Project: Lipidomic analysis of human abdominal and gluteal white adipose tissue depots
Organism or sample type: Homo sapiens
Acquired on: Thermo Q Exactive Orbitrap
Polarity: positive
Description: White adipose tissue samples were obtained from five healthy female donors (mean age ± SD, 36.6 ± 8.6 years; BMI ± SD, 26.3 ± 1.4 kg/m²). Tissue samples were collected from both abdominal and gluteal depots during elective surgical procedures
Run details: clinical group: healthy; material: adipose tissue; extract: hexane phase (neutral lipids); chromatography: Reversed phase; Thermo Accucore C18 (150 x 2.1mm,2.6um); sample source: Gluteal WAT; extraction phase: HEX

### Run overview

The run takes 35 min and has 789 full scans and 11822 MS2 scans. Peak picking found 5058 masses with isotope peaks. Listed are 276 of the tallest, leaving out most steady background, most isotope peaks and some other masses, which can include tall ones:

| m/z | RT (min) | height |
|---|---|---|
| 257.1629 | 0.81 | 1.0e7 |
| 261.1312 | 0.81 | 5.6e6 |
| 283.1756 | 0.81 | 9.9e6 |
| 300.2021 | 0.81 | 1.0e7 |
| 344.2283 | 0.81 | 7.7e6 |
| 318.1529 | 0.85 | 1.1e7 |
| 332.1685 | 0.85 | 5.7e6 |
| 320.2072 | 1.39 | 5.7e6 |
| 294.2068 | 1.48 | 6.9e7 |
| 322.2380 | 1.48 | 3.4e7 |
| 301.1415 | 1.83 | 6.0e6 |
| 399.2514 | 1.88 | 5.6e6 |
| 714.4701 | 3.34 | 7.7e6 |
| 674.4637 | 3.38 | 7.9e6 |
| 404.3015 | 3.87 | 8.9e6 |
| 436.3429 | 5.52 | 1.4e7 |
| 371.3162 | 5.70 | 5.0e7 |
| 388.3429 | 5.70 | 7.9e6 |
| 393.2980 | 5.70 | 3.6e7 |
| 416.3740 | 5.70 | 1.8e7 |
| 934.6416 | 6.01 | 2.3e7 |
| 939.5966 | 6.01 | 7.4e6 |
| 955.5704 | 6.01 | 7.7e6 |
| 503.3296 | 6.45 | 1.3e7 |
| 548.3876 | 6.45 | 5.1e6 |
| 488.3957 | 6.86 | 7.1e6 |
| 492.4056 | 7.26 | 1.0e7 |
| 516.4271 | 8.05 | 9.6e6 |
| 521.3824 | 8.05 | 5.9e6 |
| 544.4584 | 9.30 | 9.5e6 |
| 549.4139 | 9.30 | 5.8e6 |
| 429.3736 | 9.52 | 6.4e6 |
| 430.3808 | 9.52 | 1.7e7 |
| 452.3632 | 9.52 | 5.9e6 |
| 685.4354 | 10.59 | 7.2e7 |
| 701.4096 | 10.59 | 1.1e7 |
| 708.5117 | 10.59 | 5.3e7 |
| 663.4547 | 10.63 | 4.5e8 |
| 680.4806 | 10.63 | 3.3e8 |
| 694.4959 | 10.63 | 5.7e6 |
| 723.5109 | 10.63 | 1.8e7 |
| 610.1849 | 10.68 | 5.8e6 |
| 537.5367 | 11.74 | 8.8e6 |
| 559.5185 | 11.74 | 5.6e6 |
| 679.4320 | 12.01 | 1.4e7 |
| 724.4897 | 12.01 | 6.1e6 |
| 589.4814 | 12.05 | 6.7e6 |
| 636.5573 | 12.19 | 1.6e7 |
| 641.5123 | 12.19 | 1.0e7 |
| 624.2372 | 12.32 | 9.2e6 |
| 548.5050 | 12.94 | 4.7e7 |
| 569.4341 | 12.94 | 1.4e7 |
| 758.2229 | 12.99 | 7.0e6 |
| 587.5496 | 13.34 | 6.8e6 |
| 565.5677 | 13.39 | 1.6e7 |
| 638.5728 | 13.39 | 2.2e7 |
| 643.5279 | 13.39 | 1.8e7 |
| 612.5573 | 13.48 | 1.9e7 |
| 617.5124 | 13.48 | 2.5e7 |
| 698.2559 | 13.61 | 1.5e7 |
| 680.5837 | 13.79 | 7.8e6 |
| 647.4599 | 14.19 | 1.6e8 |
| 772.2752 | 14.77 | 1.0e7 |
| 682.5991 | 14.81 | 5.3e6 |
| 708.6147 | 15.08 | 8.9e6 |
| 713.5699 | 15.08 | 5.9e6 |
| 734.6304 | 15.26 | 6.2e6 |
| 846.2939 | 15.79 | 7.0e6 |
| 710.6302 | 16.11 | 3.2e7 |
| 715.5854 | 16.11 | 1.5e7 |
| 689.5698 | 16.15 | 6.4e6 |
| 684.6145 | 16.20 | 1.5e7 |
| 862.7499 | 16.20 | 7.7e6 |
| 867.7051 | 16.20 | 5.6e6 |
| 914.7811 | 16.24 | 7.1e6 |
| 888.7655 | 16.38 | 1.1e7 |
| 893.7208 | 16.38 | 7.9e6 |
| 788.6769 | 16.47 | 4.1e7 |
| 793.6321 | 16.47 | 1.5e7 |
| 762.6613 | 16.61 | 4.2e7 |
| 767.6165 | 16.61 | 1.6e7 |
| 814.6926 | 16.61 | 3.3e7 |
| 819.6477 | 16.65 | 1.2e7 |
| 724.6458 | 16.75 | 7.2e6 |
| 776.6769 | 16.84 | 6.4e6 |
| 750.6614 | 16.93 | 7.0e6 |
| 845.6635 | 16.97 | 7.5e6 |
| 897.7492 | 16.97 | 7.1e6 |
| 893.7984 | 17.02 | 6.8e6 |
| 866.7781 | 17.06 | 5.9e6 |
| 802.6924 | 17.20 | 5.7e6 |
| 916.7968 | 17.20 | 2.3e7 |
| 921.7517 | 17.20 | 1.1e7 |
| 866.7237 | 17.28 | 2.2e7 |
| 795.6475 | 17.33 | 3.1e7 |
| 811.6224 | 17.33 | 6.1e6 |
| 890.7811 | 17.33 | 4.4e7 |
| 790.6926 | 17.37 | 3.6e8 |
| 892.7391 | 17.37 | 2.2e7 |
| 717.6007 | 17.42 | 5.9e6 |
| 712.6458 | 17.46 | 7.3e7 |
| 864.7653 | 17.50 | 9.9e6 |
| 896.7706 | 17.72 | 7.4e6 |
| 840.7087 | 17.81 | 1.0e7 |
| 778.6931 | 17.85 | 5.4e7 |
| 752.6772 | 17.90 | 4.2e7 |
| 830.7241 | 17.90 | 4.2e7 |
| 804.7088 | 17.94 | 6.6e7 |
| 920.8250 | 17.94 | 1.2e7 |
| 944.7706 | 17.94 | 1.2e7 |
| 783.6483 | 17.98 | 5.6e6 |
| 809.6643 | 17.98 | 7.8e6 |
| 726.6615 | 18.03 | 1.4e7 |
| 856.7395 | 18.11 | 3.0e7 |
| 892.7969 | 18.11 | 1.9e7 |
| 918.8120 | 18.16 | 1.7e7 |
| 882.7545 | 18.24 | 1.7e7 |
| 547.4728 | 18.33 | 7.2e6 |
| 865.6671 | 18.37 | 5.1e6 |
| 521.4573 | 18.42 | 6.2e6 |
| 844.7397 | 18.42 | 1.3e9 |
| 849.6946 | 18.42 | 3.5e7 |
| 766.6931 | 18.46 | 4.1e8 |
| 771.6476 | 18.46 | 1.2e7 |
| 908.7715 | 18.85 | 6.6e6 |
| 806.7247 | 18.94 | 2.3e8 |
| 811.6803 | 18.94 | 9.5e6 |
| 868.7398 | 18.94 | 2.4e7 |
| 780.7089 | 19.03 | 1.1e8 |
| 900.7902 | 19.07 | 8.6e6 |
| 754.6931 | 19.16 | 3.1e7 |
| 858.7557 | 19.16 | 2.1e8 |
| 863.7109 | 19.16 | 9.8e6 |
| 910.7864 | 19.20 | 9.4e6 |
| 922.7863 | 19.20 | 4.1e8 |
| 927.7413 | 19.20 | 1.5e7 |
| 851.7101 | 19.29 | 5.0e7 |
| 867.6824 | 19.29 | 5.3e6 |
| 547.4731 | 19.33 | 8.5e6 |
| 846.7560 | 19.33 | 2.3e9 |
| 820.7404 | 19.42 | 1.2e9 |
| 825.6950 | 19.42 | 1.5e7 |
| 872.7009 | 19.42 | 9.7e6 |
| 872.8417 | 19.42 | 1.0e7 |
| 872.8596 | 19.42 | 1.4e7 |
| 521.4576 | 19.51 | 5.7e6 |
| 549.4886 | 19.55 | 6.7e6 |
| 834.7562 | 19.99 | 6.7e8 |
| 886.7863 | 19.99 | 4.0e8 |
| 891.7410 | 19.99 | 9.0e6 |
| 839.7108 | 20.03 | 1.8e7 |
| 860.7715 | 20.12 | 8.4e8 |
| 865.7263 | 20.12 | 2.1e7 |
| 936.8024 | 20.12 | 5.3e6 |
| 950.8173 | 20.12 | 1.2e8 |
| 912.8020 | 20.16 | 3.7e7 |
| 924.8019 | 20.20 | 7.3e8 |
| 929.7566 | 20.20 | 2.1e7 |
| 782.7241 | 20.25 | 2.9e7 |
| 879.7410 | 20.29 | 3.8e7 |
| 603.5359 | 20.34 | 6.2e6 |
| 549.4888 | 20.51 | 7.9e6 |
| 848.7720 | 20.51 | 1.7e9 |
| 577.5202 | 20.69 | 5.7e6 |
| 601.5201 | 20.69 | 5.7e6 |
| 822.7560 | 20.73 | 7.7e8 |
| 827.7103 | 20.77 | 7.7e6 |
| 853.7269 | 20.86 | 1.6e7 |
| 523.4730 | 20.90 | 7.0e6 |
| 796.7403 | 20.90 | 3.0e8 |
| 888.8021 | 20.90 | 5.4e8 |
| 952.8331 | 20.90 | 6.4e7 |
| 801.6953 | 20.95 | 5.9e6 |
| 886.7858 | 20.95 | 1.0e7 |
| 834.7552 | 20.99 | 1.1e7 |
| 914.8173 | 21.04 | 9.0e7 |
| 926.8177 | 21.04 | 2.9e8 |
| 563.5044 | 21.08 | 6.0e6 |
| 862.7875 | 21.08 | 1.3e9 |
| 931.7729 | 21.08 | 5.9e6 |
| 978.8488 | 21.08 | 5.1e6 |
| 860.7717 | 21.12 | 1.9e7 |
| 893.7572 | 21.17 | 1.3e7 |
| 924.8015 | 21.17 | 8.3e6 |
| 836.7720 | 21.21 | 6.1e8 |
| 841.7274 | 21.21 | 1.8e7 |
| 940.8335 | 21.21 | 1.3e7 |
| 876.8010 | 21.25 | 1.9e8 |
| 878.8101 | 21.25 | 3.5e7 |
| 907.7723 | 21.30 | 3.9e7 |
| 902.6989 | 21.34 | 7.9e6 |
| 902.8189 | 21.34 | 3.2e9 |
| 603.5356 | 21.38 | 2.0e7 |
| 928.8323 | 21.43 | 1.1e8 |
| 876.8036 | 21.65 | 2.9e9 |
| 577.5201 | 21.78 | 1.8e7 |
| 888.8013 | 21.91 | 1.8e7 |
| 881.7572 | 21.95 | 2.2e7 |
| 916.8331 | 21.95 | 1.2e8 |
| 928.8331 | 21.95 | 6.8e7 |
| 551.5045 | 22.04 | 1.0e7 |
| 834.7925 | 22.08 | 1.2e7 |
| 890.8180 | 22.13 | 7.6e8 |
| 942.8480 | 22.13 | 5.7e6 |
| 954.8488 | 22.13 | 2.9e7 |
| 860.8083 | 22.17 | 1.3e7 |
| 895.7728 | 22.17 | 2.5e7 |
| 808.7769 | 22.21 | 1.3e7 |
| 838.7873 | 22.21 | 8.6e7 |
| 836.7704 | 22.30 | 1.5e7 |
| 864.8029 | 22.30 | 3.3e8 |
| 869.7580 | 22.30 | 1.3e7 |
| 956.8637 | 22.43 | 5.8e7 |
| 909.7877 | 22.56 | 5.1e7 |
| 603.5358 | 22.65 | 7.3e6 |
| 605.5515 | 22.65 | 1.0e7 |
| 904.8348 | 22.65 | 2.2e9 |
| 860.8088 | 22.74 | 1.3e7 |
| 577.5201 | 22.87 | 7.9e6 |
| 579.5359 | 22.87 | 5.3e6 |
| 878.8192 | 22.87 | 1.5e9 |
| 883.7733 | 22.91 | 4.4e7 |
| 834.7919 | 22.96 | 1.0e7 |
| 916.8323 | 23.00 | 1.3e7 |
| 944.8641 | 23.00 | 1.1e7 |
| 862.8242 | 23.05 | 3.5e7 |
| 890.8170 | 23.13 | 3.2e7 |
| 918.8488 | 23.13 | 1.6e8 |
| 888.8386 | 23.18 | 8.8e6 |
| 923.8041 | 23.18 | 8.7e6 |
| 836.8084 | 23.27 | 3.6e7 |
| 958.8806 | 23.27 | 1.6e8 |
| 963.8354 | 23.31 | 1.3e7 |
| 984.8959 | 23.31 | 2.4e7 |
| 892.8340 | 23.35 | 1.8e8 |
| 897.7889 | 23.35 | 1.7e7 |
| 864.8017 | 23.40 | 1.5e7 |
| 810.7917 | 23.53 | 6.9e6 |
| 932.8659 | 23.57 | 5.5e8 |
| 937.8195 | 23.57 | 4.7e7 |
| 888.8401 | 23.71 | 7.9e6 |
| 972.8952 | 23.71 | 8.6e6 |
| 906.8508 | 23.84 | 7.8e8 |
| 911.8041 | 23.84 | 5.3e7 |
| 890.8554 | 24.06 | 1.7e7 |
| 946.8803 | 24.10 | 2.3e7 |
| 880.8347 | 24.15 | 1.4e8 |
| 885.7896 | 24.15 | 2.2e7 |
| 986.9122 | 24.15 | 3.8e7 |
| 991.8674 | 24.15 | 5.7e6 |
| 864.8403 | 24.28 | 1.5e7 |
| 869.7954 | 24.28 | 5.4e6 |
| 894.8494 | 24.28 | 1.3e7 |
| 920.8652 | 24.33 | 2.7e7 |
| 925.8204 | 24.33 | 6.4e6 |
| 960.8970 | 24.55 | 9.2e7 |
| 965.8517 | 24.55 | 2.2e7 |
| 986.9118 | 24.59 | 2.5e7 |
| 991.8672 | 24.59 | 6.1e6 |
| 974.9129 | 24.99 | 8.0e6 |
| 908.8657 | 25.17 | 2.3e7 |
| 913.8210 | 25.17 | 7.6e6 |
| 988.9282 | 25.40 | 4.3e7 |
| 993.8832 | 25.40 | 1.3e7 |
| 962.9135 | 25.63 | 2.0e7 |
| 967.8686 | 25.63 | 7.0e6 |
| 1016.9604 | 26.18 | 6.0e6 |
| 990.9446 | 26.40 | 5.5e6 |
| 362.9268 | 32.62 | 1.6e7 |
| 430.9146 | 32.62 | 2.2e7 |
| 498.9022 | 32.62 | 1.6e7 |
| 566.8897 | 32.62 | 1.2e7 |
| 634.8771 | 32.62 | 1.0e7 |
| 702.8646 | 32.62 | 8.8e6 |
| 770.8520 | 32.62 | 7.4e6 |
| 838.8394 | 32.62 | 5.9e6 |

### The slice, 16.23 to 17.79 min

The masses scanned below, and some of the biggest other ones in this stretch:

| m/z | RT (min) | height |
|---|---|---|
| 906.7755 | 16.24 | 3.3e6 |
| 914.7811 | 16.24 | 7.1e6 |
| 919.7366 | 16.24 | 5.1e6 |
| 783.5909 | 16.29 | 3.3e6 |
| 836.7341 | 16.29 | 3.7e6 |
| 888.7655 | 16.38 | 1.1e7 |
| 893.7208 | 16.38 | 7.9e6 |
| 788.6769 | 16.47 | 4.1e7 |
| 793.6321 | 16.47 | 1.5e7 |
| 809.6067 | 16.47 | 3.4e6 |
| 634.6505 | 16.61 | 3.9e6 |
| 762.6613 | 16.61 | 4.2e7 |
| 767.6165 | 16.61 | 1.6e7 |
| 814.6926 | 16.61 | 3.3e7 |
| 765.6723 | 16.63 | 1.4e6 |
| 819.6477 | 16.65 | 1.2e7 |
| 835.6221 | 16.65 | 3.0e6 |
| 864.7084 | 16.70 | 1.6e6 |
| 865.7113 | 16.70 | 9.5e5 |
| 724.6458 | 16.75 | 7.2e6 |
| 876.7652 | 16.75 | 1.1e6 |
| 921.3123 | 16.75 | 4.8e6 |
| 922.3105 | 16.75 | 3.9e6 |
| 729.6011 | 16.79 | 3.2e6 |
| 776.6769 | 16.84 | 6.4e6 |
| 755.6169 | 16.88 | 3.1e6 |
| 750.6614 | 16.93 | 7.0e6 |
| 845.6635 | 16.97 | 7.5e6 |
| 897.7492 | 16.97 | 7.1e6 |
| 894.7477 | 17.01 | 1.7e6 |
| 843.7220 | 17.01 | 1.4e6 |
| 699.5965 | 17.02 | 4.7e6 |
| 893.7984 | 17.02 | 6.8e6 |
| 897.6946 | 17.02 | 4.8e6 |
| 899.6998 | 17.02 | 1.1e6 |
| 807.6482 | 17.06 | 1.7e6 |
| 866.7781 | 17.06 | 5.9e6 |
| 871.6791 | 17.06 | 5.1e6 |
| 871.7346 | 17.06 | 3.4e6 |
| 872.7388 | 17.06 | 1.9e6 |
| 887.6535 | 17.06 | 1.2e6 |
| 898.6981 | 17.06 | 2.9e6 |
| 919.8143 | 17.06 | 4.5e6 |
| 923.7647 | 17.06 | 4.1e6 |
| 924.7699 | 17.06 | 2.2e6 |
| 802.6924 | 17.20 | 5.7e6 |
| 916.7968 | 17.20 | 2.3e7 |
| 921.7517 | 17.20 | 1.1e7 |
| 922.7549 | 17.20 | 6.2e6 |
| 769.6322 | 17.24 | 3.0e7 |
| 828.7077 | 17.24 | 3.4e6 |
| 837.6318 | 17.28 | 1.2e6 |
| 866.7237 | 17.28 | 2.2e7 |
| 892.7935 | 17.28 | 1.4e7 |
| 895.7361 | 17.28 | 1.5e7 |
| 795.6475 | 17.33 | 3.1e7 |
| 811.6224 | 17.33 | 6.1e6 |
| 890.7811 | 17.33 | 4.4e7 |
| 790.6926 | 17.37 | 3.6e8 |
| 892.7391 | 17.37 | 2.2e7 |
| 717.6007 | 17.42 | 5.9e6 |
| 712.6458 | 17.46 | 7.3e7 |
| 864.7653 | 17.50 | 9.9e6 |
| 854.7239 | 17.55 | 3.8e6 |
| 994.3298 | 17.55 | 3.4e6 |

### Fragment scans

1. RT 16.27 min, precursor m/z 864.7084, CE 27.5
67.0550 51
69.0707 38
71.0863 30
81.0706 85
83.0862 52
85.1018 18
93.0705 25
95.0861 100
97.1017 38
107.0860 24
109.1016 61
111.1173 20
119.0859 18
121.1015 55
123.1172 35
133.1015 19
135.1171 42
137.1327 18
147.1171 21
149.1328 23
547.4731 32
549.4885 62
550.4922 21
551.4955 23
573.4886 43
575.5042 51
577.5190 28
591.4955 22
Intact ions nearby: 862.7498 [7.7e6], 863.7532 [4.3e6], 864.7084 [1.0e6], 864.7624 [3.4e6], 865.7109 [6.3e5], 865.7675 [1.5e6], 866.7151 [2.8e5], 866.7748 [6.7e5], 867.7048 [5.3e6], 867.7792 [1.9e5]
Tentative composition C55H94NO6+. The spectrum may be mixed.
Annotated peaks: 67.0550 C5H7+; 69.0707 C5H9+; 71.0863 C5H11+; 81.0706 C6H9+; 83.0862 C6H11+; 85.1018 C6H13+; 93.0705 C7H9+; 95.0861 C7H11+; 97.1017 C7H13+; 107.0860 C8H11+; 109.1016 C8H13+; 111.1173 C8H15+; 119.0859 C9H11+; 133.1015 C10H13+; 147.1171 C11H15+; 547.4731 C35H63O4+; 549.4885 C35H65O4+; 573.4886 C37H65O4+; 575.5042 C37H67O4+

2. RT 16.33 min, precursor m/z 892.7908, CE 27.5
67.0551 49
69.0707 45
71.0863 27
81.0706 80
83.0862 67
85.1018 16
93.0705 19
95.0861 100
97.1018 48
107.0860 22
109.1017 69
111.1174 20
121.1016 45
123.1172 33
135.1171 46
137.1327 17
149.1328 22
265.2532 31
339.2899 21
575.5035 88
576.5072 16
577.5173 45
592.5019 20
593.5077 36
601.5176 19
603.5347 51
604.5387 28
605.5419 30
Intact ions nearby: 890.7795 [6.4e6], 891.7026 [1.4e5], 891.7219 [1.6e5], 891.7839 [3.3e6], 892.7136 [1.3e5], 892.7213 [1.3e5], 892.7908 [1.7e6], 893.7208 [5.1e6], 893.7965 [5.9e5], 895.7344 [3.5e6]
Tentative composition C55H104NO7+. What was isolated is the M+2 isotope of that ion. Estimated probability 0.73.

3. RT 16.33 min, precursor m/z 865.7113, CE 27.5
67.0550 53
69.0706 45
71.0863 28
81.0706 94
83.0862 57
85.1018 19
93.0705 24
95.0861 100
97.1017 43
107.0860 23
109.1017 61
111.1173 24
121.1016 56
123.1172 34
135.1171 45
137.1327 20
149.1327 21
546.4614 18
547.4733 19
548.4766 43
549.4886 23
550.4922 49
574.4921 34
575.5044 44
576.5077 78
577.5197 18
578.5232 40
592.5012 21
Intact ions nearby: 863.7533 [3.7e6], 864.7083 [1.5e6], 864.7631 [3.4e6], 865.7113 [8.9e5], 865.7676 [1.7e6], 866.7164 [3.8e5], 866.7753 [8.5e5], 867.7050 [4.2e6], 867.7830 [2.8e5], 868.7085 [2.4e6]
Tentative composition C55H94NO6+. The spectrum may be mixed.

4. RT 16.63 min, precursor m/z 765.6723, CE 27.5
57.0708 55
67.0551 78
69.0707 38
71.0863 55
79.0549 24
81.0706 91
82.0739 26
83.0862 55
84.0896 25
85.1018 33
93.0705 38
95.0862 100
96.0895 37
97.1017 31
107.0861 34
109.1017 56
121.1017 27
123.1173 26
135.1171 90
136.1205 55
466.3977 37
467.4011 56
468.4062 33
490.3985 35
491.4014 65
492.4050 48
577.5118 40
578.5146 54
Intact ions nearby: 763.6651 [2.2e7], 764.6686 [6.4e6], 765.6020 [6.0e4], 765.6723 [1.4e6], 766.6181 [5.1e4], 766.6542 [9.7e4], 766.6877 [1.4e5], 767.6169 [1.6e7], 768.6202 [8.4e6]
Tentative composition C46H89N2O6+. Another ion of the same compound would help confirm this. Estimated probability 0.90.
Annotated peaks: 57.0708 C4H9+; 67.0551 C5H7+; 69.0707 C5H9+; 71.0863 C5H11+; 79.0549 C6H7+; 81.0706 C6H9+; 83.0862 C6H11+; 85.1018 C6H13+; 93.0705 C7H9+; 95.0862 C7H11+; 97.1017 C7H13+; 107.0861 C8H11+; 109.1017 C8H13+; 468.4062 C28H54NO4+

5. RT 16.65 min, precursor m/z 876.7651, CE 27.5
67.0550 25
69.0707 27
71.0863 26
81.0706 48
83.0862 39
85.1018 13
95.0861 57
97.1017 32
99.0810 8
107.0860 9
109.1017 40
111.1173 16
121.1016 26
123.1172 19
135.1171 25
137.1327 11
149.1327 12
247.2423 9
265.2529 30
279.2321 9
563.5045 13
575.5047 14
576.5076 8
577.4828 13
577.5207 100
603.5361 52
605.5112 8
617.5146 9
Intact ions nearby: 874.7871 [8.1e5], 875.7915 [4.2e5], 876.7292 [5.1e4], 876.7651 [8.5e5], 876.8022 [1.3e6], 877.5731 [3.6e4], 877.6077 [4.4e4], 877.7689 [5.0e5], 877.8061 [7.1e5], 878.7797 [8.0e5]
By mass alone: 111.1173 C8H15+, 109.1017 C8H13+, 107.0860 C8H11+, 99.0810 C6H11O+, 97.1017 C7H13+, 95.0861 C7H11+, 85.1018 C6H13+, 83.0862 C6H11+, 81.0706 C6H9+, 71.0863 C5H11+, 69.0707 C5H9+, 67.0550 C5H7+. The spectrum may be mixed.

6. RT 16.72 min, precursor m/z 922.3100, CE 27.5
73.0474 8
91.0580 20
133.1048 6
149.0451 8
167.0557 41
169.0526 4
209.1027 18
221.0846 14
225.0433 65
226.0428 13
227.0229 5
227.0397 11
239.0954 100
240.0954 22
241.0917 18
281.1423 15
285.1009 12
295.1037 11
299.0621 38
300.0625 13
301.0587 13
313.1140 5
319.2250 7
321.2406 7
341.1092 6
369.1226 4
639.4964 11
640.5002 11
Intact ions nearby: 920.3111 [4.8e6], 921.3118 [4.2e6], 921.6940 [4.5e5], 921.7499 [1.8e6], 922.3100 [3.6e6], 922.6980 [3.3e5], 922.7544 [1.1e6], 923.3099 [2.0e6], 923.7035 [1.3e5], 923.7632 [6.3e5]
Reads as siloxane background ion. Estimated probability 0.95.

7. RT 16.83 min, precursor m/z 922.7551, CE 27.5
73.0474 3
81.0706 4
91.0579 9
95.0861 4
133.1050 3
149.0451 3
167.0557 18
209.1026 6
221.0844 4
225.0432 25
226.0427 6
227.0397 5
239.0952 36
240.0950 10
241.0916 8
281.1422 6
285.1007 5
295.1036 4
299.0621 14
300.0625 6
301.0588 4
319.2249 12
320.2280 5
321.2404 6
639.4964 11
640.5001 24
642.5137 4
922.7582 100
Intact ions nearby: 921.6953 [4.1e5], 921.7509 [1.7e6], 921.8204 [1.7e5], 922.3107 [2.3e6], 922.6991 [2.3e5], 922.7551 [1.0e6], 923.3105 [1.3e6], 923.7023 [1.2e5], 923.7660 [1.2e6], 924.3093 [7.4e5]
Tentative composition C57H102NaO7+. What was isolated is the M+1 isotope of that ion. The spectrum may be mixed.

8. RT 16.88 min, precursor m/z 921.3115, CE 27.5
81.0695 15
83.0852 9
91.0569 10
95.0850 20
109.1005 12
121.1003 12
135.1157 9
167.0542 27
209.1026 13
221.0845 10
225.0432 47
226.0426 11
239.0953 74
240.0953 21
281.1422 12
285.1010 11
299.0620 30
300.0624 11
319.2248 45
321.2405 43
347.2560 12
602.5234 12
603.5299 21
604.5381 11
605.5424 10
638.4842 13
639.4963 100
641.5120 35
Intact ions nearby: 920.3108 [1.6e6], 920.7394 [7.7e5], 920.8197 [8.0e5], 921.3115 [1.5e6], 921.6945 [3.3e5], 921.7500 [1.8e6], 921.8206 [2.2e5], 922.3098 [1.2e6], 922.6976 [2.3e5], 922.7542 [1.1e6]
Reads as siloxane background ion. This scan alone may not settle the call. Estimated probability 0.93. The spectrum may be mixed.

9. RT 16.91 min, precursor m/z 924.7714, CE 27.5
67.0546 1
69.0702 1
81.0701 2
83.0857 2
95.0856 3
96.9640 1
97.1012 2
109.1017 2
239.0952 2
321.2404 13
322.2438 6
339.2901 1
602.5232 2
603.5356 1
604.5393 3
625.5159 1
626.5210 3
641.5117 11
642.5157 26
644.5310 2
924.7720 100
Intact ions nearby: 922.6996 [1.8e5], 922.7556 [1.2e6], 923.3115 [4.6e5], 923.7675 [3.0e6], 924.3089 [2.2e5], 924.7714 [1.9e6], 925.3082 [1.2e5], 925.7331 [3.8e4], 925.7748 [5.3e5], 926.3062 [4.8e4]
Tentative composition C57H104NaO7+. What was isolated is the M+1 isotope of that ion.

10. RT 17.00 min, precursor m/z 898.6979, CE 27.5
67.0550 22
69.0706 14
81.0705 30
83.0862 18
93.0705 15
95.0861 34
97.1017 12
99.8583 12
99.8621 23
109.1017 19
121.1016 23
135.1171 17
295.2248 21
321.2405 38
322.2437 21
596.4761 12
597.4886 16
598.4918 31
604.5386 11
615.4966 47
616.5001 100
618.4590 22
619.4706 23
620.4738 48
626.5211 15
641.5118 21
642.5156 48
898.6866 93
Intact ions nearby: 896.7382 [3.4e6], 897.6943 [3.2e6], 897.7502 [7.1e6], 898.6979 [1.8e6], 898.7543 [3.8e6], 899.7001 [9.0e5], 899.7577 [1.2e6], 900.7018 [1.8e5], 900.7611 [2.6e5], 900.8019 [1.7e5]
Tentative composition C57H94NaO6+. The spectrum may be mixed.

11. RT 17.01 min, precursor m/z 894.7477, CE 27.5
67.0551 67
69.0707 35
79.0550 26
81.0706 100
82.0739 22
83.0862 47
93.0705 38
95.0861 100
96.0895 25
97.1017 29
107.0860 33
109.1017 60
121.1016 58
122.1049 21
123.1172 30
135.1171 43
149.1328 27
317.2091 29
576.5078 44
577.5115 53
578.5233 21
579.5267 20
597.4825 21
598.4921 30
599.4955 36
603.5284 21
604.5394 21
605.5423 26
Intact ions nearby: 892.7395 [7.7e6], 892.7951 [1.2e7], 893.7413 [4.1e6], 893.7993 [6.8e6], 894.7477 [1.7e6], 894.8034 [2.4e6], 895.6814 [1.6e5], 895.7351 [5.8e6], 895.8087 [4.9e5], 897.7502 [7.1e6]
Composition C57H98NO6+; not identified further. Estimated probability 0.95. Likely class: Glycerolipids. What was isolated is the M+2 isotope of that ion. The spectrum may be mixed.

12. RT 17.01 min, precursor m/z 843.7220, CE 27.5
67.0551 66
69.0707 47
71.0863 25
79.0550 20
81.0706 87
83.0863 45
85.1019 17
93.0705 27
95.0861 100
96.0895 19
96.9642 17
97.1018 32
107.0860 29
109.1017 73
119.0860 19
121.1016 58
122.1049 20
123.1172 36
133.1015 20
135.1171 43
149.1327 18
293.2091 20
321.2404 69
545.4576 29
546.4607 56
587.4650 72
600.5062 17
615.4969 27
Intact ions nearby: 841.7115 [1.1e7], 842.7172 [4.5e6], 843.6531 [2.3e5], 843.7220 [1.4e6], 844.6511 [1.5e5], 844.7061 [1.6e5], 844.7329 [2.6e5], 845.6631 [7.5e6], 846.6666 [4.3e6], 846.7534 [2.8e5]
Tentative composition C52H95N2O6+. Another ion of the same compound would help confirm this. Estimated probability 0.86.
Annotated peaks: 67.0551 C5H7+; 69.0707 C5H9+; 71.0863 C5H11+; 79.0550 C6H7+; 81.0706 C6H9+; 83.0863 C6H11+; 85.1019 C6H13+; 93.0705 C7H9+; 95.0861 C7H11+; 97.1018 C7H13+; 107.0860 C8H11+; 109.1017 C8H13+; 119.0860 C9H11+; 133.1015 C10H13+; 293.2091 C13H29N2O5+; 321.2404 C15H33N2O5+; 545.4576 C35H61O4+

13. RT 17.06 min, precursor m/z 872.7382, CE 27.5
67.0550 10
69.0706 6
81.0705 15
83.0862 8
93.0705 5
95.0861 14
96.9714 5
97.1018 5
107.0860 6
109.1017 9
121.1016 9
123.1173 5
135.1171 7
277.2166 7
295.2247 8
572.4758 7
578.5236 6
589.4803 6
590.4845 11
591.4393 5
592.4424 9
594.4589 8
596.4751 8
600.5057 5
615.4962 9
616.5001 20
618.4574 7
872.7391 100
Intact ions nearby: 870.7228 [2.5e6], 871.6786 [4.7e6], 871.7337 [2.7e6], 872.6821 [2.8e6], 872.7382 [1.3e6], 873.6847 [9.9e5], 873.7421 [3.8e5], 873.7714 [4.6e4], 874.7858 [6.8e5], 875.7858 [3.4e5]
Tentative composition C53H100NaO7+. What was isolated is the M+1 isotope of that ion. The spectrum may be mixed.

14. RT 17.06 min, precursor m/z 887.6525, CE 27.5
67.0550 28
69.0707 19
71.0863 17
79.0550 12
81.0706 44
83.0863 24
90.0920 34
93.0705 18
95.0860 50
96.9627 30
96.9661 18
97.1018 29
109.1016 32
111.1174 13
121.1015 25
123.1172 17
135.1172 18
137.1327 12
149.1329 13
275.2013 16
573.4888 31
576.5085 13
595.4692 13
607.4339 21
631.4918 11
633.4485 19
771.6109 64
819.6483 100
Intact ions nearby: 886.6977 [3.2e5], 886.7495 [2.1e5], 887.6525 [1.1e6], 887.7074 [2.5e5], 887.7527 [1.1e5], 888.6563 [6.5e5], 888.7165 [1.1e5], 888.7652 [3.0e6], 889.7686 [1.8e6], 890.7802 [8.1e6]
Composition C55H92KO6+; not identified further. Estimated probability 0.98. Likely class: Glycerolipids. Another ion of the same compound would help confirm this.
Annotated peaks: 67.0550 C5H7+; 69.0707 C5H9+; 71.0863 C5H11+; 79.0550 C6H7+; 81.0706 C6H9+; 83.0863 C6H11+; 93.0705 C7H9+; 95.0860 C7H11+; 97.1018 C7H13+; 109.1016 C8H13+; 111.1174 C8H15+; 275.2013 C18H27O2+; 573.4888 C37H65O4+; 771.6109 C50H84KO3+

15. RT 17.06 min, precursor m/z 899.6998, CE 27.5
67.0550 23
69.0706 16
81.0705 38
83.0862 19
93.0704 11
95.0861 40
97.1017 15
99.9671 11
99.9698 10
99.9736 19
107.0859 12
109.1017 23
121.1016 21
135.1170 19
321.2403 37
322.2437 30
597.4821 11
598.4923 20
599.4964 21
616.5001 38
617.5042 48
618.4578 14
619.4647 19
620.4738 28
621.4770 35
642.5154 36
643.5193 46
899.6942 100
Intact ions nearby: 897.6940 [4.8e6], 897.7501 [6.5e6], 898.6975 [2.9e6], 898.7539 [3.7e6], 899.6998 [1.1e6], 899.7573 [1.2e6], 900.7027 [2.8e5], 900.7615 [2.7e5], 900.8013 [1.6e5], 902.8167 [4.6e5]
Tentative composition C57H94NaO6+. What was isolated is the M+2 isotope of that ion. The spectrum may be mixed.

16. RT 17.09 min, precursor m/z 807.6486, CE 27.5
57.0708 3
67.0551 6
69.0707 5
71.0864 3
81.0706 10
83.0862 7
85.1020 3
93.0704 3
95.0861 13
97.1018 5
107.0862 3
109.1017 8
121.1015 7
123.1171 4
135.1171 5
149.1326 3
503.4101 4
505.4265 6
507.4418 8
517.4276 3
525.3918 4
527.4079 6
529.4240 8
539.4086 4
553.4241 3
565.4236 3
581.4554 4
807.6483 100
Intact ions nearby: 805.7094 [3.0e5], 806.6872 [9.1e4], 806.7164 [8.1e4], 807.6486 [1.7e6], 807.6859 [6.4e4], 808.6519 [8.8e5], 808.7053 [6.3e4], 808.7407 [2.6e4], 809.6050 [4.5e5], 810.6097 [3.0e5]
Tentative composition C50H88NaO6+.
Annotated peaks: 57.0708 C4H9+; 67.0551 C5H7+; 69.0707 C5H9+; 71.0864 C5H11+; 81.0706 C6H9+; 83.0862 C6H11+; 85.1020 C6H13+; 93.0704 C7H9+; 95.0861 C7H11+; 97.1018 C7H13+; 107.0862 C8H11+; 109.1017 C8H13+; 517.4276 C33H57O4+; 527.4079 C32H56NaO4+; 529.4240 C32H58NaO4+; 539.4086 C33H56NaO4+; 553.4241 C34H58NaO4+; 565.4236 C35H58NaO4+; 581.4554 C36H62NaO4+; 807.6483 C50H88NaO6+ (precursor)

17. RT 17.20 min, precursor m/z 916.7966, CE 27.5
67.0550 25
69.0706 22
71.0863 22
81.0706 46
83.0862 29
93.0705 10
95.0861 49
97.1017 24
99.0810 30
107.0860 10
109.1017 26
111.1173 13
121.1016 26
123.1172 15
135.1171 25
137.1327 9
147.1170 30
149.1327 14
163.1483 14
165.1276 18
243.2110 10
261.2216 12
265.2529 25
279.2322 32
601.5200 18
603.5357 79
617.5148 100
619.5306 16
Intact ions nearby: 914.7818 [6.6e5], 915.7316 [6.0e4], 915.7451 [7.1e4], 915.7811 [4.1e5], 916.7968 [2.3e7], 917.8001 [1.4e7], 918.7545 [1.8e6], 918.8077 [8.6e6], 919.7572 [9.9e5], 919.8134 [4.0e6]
Tentative composition C57H106NO7+. Estimated probability 0.81.
Annotated peaks: 67.0550 C5H7+; 69.0706 C5H9+; 71.0863 C5H11+; 81.0706 C6H9+; 83.0862 C6H11+; 93.0705 C7H9+; 95.0861 C7H11+; 97.1017 C7H13+; 99.0810 C6H11O+; 107.0860 C8H11+; 109.1017 C8H13+; 111.1173 C8H15+; 147.1170 C11H15+; 163.1483 C12H19+; 165.1276 C11H17O+; 243.2110 C18H27+; 261.2216 C18H29O+; 265.2529 C18H33O+; 279.2322 C18H31O2+; 601.5200 C39H69O4+; 603.5357 C39H71O4+; 617.5148 C39H69O5+; 619.5306 C39H71O5+

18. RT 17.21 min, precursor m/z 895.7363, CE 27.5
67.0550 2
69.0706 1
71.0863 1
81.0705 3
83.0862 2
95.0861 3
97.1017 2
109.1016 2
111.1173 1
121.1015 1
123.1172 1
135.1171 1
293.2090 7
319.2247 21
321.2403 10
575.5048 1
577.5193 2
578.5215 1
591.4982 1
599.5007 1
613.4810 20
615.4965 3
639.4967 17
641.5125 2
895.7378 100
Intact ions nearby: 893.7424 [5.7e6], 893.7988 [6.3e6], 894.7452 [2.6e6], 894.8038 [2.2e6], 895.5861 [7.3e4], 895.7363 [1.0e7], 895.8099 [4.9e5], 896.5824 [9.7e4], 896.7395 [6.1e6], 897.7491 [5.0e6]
Tentative composition C55H100NaO7+. Estimated probability 0.53.
Annotated peaks: 67.0550 C5H7+; 69.0706 C5H9+; 71.0863 C5H11+; 81.0705 C6H9+; 83.0862 C6H11+; 95.0861 C7H11+; 97.1017 C7H13+; 109.1016 C8H13+; 111.1173 C8H15+; 577.5193 C35H70NaO4+; 591.4982 C35H68NaO5+; 613.4810 C37H66NaO5+; 639.4967 C39H68NaO5+; 641.5125 C39H70NaO5+; 895.7378 C55H100NaO7+ (precursor)

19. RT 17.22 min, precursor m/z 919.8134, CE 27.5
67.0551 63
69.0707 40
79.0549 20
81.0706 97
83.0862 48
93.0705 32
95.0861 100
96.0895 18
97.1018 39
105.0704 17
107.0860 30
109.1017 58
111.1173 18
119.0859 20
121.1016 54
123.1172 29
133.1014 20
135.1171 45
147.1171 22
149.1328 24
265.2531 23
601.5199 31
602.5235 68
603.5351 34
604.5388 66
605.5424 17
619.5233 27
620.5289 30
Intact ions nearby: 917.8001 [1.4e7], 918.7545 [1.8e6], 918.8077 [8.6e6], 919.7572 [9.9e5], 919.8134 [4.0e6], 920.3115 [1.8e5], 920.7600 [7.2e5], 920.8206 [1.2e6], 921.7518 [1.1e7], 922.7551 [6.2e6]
Tentative composition C57H108NO7+. What was isolated is the M+1 isotope of that ion. Estimated probability 0.73.

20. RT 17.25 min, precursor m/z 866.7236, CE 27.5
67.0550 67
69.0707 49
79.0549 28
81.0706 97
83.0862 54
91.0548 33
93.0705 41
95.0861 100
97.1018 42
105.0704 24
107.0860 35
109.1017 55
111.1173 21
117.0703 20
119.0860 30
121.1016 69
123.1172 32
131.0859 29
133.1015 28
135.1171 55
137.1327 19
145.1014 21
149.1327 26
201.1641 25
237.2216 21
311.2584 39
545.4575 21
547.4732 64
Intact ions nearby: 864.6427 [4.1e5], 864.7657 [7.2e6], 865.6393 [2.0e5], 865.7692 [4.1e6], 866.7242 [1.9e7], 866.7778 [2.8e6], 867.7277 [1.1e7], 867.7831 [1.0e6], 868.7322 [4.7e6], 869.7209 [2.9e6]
Tentative composition C53H97NNaO6+. Another ion of the same compound would help confirm this. Estimated probability 0.85.
Annotated peaks: 67.0550 C5H7+; 69.0707 C5H9+; 79.0549 C6H7+; 81.0706 C6H9+; 83.0862 C6H11+; 91.0548 C7H7+; 93.0705 C7H9+; 95.0861 C7H11+; 97.1018 C7H13+; 105.0704 C8H9+; 107.0860 C8H11+; 109.1017 C8H13+; 111.1173 C8H15+; 117.0703 C9H9+; 119.0860 C9H11+; 131.0859 C10H11+; 133.1015 C10H13+; 145.1014 C11H13+; 201.1641 C15H21+; 237.2216 C16H29O+

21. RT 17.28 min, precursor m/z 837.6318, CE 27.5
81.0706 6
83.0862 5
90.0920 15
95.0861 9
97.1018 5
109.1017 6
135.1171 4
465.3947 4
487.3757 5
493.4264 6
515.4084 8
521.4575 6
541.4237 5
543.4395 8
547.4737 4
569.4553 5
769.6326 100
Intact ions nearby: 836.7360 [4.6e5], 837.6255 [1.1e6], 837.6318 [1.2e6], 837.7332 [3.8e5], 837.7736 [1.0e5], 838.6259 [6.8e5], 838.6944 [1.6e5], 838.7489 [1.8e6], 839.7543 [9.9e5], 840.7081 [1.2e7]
By mass alone: 109.1017 C8H13+, 95.0861 C7H11+, 90.0920 C4H12NO+, 83.0862 C6H11+, 81.0706 C6H9+. The spectrum may be mixed.

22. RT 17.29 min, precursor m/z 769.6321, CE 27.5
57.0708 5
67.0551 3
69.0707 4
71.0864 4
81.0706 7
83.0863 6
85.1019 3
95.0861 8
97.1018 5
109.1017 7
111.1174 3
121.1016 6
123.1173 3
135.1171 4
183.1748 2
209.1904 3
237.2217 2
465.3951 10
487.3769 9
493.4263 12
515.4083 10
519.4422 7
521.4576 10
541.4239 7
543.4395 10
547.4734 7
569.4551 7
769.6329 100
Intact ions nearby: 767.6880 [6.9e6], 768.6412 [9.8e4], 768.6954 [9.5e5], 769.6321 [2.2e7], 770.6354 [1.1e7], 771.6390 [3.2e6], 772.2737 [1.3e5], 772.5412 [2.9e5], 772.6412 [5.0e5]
Tentative composition C47H86NaO6+.
Annotated peaks: 57.0708 C4H9+; 67.0551 C5H7+; 69.0707 C5H9+; 71.0864 C5H11+; 81.0706 C6H9+; 83.0863 C6H11+; 85.1019 C6H13+; 95.0861 C7H11+; 97.1018 C7H13+; 109.1017 C8H13+; 111.1174 C8H15+; 183.1748 C12H23O+; 209.1904 C14H25O+; 237.2217 C16H29O+; 487.3769 C29H52NaO4+; 515.4083 C31H56NaO4+; 541.4239 C33H58NaO4+; 543.4395 C33H60NaO4+; 569.4551 C35H62NaO4+; 769.6329 C47H86NaO6+ (precursor)

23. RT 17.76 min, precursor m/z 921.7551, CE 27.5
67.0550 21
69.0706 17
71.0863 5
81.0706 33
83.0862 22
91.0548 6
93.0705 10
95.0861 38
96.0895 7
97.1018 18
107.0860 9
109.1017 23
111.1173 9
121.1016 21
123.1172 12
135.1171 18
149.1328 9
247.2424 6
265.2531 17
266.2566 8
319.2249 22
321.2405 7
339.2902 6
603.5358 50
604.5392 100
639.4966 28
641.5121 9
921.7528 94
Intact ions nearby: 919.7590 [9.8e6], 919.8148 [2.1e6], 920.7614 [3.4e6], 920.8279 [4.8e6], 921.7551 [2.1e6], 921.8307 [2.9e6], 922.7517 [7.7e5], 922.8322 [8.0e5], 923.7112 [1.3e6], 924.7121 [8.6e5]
Tentative composition C57H102NaO7+. This scan alone may not settle the call. Estimated probability 0.76. The spectrum may be mixed.
Annotated peaks: 67.0550 C5H7+; 69.0706 C5H9+; 71.0863 C5H11+; 81.0706 C6H9+; 83.0862 C6H11+; 91.0548 C7H7+; 93.0705 C7H9+; 95.0861 C7H11+; 97.1018 C7H13+; 107.0860 C8H11+; 109.1017 C8H13+; 111.1173 C8H15+; 247.2424 C18H31+; 265.2531 C18H33O+; 319.2249 C18H32NaO3+; 321.2405 C18H34NaO3+; 339.2902 C21H39O3+; 921.7528 C57H102NaO7+ (precursor)

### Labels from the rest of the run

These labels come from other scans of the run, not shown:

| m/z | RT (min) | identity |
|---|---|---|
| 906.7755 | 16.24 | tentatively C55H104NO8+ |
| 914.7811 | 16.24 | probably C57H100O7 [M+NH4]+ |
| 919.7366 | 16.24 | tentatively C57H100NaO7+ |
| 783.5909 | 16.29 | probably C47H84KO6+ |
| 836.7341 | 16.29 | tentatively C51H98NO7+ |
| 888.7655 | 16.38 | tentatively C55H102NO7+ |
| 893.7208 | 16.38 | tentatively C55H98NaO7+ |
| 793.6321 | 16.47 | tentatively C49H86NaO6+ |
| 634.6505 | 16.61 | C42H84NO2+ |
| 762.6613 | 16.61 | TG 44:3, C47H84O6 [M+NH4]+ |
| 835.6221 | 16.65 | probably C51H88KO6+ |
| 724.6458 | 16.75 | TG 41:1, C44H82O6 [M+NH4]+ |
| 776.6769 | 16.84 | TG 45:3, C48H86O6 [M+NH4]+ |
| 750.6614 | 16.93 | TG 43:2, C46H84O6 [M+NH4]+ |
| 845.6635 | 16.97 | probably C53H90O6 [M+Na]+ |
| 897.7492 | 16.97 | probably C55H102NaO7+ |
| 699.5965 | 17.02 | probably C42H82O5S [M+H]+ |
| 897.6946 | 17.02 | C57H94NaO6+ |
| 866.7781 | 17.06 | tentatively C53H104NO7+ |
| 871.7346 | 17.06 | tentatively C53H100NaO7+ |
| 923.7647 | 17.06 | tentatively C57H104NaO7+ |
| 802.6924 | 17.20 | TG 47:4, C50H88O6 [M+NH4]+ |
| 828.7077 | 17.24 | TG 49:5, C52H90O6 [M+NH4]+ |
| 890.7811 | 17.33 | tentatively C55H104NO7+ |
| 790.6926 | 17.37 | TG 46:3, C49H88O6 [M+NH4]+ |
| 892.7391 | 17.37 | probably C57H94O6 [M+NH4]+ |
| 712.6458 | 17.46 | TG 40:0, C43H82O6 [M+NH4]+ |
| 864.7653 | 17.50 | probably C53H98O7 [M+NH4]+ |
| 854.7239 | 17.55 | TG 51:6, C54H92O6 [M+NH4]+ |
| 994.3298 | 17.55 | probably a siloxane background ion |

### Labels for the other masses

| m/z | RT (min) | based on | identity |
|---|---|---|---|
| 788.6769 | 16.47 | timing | probably [M+NH4]+ of the molecule that gives 793.6321 (tentatively C49H86O6) |
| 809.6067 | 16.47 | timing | probably [M+K]+ of the molecule that gives 793.6321 (tentatively C49H86O6) |
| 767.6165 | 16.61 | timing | probably [M+Na]+ of the molecule that gives 762.6613 (TG 44:3) |
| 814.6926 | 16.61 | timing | probably [M+NH4]+ of the molecule that gives 835.6221 (C51H88O6) |
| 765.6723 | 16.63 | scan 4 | tentatively C46H89N2O6+ |
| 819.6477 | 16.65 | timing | probably [M+Na]+ of the molecule that gives 835.6221 (C51H88O6) |
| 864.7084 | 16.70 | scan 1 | tentatively C55H94NO6+ (the spectrum may be mixed) |
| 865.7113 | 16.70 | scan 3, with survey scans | probably an isotope peak of 864.7084 |
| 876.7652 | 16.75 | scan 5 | unknown |
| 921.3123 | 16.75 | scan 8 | probably a siloxane background ion |
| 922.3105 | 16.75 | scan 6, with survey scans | probably an isotope peak of 921.3123 |
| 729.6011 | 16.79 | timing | probably [M+Na]+ of the molecule that gives 724.6458 (TG 41:1) |
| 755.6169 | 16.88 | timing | probably [M+Na]+ of the molecule that gives 750.6614 (TG 43:2) |
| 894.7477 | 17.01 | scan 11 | perhaps an isotope peak of C57H98NO6+ |
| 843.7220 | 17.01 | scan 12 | tentatively C52H95N2O6+ |
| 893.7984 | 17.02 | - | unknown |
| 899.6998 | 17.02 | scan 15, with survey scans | probably an isotope peak of 897.6946 |
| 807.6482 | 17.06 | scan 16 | tentatively C50H88NaO6+ |
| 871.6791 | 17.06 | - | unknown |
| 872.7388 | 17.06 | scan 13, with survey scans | probably an isotope peak of 871.7346 |
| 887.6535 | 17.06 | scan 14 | probably C55H92KO6+ |
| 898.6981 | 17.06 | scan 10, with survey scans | probably an isotope peak of 897.6946 |
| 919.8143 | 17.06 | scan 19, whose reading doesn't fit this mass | unknown |
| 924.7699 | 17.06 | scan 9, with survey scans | probably an isotope peak of 923.7647 |
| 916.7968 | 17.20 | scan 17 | tentatively C57H106NO7+ |
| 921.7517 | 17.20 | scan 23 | tentatively C57H102NaO7+ (the spectrum may be mixed) |
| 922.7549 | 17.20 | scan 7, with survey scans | probably an isotope peak of 921.7517 |
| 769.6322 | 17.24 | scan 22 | tentatively C47H86NaO6+ |
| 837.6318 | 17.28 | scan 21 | unknown |
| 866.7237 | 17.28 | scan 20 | tentatively C53H97NNaO6+ |
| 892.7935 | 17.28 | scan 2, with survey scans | probably an isotope peak of 890.7811 |
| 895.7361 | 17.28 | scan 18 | tentatively C55H100NaO7+ |
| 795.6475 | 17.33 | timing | probably [M+Na]+ of the molecule that gives 790.6926 (TG 46:3) |
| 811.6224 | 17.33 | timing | probably [M+K]+ of the molecule that gives 790.6926 (TG 46:3) |
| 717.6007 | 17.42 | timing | probably [M+Na]+ of the molecule that gives 712.6458 (TG 40:0) |

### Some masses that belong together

- At 16.47 min, 3 masses probably come from one molecule, C49H86O6: 793.6321 [M+Na]+, 788.6769 [M+NH4]+ and 809.6067 [M+K]+.
- At 16.61 min, 2 masses probably come from one molecule, TG 44:3 (C47H84O6): 762.6613 [M+NH4]+ and 767.6165 [M+Na]+.
- At 16.65 min, 3 masses probably come from one molecule, C51H88O6: 835.6221 [M+K]+, 819.6477 [M+Na]+ and 814.6926 [M+NH4]+.
- At 16.75 min, 2 masses probably come from one molecule, TG 41:1 (C44H82O6): 724.6458 [M+NH4]+ and 729.6011 [M+Na]+.
- At 16.93 min, 2 masses probably come from one molecule, TG 43:2 (C46H84O6): 750.6614 [M+NH4]+ and 755.6169 [M+Na]+.
- At 17.37 min, 3 masses probably come from one molecule, TG 46:3 (C49H88O6): 790.6926 [M+NH4]+, 795.6475 [M+Na]+ and 811.6224 [M+K]+.
- At 17.46 min, 2 masses probably come from one molecule, TG 40:0 (C43H82O6): 712.6458 [M+NH4]+ and 717.6007 [M+Na]+.